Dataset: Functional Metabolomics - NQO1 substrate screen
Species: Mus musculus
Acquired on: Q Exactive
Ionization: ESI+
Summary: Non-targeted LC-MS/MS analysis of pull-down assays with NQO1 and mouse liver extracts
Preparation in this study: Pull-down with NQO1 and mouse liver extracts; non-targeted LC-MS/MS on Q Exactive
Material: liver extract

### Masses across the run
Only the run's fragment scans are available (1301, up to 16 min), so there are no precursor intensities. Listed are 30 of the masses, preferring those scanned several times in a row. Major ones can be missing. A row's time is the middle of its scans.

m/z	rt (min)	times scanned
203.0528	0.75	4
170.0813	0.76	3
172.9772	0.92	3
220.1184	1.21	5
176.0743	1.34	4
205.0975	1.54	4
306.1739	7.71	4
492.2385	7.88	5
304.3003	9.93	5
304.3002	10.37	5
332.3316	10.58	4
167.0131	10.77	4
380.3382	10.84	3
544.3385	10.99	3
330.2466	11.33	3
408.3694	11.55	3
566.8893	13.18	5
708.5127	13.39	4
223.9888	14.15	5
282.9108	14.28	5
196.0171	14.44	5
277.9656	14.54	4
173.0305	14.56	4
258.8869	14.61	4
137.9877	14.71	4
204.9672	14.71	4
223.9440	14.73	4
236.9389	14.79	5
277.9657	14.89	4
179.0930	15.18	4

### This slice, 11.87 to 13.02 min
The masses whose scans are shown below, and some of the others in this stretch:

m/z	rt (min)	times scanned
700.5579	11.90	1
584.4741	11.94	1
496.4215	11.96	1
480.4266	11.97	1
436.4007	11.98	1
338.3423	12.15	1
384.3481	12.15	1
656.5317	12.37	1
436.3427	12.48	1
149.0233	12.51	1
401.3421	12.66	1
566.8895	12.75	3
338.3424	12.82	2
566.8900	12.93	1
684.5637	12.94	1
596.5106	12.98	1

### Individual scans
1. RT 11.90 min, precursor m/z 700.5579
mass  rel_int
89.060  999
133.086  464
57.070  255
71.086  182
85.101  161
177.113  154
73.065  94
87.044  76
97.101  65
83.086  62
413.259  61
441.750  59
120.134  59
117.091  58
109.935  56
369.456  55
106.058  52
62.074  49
Ion C36H78NO11+, likely [M+NH4]+ of C36H74O11; structure open. Class: Organooxygen compounds.
Ranked candidates for C36H74O11 [M+NH4]+: 0.51 CCCCCCCCCCCCCCCCOCCOCCOCCOCCOCCOCCOCCOCCOCCOCCO | 0.49 something else
Peak formulas, by exact mass: 177.113 = C8H17O4+ | 133.086 = C6H13O3+ | 117.091 = C6H13O2+ | 97.101 = C7H13+ | 89.060 = C4H9O2+ | 87.044 = C4H7O2+ | 85.101 = C6H13+ | 83.086 = C6H11+ | 73.065 = C4H9O+ | 71.086 = C5H11+ | 57.070 = C4H9+

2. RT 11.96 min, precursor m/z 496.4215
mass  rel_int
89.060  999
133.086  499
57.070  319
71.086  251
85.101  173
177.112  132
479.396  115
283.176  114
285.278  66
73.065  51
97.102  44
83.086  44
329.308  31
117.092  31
Ion C26H58NO7+, likely [M+NH4]+ of C26H54O7; structure open. Class: Organooxygen compounds.
Ranked candidates for C26H54O7 [M+NH4]+: 0.57 3,6,9,12,15,18-Hexaoxadotriacontan-1-ol, CCCCCCCCCCCCCCOCCOCCOCCOCCOCCOCCO | 0.43 something else
Peak formulas, by exact mass: 479.396 = C26H55O7+ | 283.176 = C12H27O7+ | 97.102 = C7H13+ | 85.101 = C6H13+ | 83.086 = C6H11+ | 73.065 = C4H9O+ | 71.086 = C5H11+ | 57.070 = C4H9+

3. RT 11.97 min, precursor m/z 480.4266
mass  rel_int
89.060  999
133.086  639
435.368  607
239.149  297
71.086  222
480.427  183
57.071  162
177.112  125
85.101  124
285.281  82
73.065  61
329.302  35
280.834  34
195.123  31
Ion C26H58NO6+, likely [M+NH4]+ of C26H54O6; structure open. Class: Organooxygen compounds.
Ranked candidates for C26H54O6 [M+NH4]+: 0.48 2-[2-[2-[2-(2-hexadecoxyethoxy)ethoxy]ethoxy]ethoxy]ethanol, CCCCCCCCCCCCCCCCOCCOCCOCCOCCOCCO | 0.52 something else
Peak formulas, by exact mass: 480.427 = C26H58NO6+ (precursor) | 435.368 = C24H51O6+ | 239.149 = C10H23O6+ | 85.101 = C6H13+ | 73.065 = C4H9O+ | 71.086 = C5H11+ | 57.071 = C4H9+

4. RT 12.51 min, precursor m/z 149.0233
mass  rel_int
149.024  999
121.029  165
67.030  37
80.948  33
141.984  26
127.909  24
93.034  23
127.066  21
The ion is C8H5O3+. May be an in-source fragment.
Peak formulas, by exact mass: 149.024 = C8H5O3+ (precursor) | 121.029 = C7H5O2+ | 93.034 = C6H5O+

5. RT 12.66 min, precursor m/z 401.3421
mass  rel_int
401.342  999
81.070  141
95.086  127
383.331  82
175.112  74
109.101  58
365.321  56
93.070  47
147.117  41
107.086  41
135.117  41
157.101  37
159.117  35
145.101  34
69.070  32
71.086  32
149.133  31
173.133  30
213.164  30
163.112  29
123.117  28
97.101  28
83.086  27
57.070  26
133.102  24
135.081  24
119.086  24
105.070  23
The ion is C27H45O2+. Class: Steroids and steroid derivatives.
Peak formulas, by exact mass: 401.342 = C27H45O2+ (precursor) | 383.331 = C27H43O+ | 365.321 = C27H41+ | 213.164 = C16H21+ | 175.112 = C12H15O+ | 173.133 = C13H17+ | 163.112 = C11H15O+ | 159.117 = C12H15+ | 157.101 = C12H13+ | 149.133 = C11H17+ | 147.117 = C11H15+ | 145.101 = C11H13+ | 135.117 = C10H15+ | 135.081 = C9H11O+ | 133.102 = C10H13+ | 123.117 = C9H15+ | 119.086 = C9H11+ | 109.101 = C8H13+ | 107.086 = C8H11+ | 105.070 = C8H9+ | 97.101 = C7H13+ | 95.086 = C7H11+ | 93.070 = C7H9+ | 83.086 = C6H11+ | 81.070 = C6H9+ | 71.086 = C5H11+ | 69.070 = C5H9+ | 57.070 = C4H9+

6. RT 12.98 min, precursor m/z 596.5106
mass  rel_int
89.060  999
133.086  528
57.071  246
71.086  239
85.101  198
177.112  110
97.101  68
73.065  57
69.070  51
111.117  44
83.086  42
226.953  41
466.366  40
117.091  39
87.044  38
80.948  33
Ion C32H70NO8+, likely [M+NH4]+ of C32H66O8; structure open. Class: Organooxygen compounds.
Ranked candidates for C32H66O8 [M+NH4]+: 0.51 CCCCCCCCCCCCCCCCCCOCCOCCOCCOCCOCCOCCOCCO | 0.49 something else
Peak formulas, by exact mass: 111.117 = C8H15+ | 97.101 = C7H13+ | 85.101 = C6H13+ | 83.086 = C6H11+ | 73.065 = C4H9O+ | 71.086 = C5H11+ | 69.070 = C5H9+ | 57.071 = C4H9+

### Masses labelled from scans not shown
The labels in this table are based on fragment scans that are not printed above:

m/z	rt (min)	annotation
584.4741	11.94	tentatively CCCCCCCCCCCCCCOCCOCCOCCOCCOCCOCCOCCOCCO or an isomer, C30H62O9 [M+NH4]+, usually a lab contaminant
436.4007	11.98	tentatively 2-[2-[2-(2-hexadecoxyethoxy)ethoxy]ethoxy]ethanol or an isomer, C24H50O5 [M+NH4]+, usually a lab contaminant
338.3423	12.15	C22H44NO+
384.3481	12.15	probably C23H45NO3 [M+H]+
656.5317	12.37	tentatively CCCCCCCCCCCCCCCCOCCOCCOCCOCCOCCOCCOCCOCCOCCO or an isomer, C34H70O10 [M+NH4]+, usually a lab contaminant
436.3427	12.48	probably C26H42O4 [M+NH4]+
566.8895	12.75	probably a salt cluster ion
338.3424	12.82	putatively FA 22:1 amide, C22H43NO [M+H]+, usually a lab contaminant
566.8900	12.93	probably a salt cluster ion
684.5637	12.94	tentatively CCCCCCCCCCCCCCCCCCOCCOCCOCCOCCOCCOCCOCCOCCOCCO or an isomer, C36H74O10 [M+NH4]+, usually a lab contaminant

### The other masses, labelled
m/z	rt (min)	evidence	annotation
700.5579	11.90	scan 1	probably C36H74O11 [M+NH4]+, in a PEG-type series, so probably a contaminant
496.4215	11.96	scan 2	probably C26H54O7 [M+NH4]+, in a PEG-type series, so probably a contaminant
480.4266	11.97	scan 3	probably C26H54O6 [M+NH4]+, in a PEG-type series, so probably a contaminant
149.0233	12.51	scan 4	C8H5O3+
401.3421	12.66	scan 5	C27H45O2+
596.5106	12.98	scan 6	probably C32H66O8 [M+NH4]+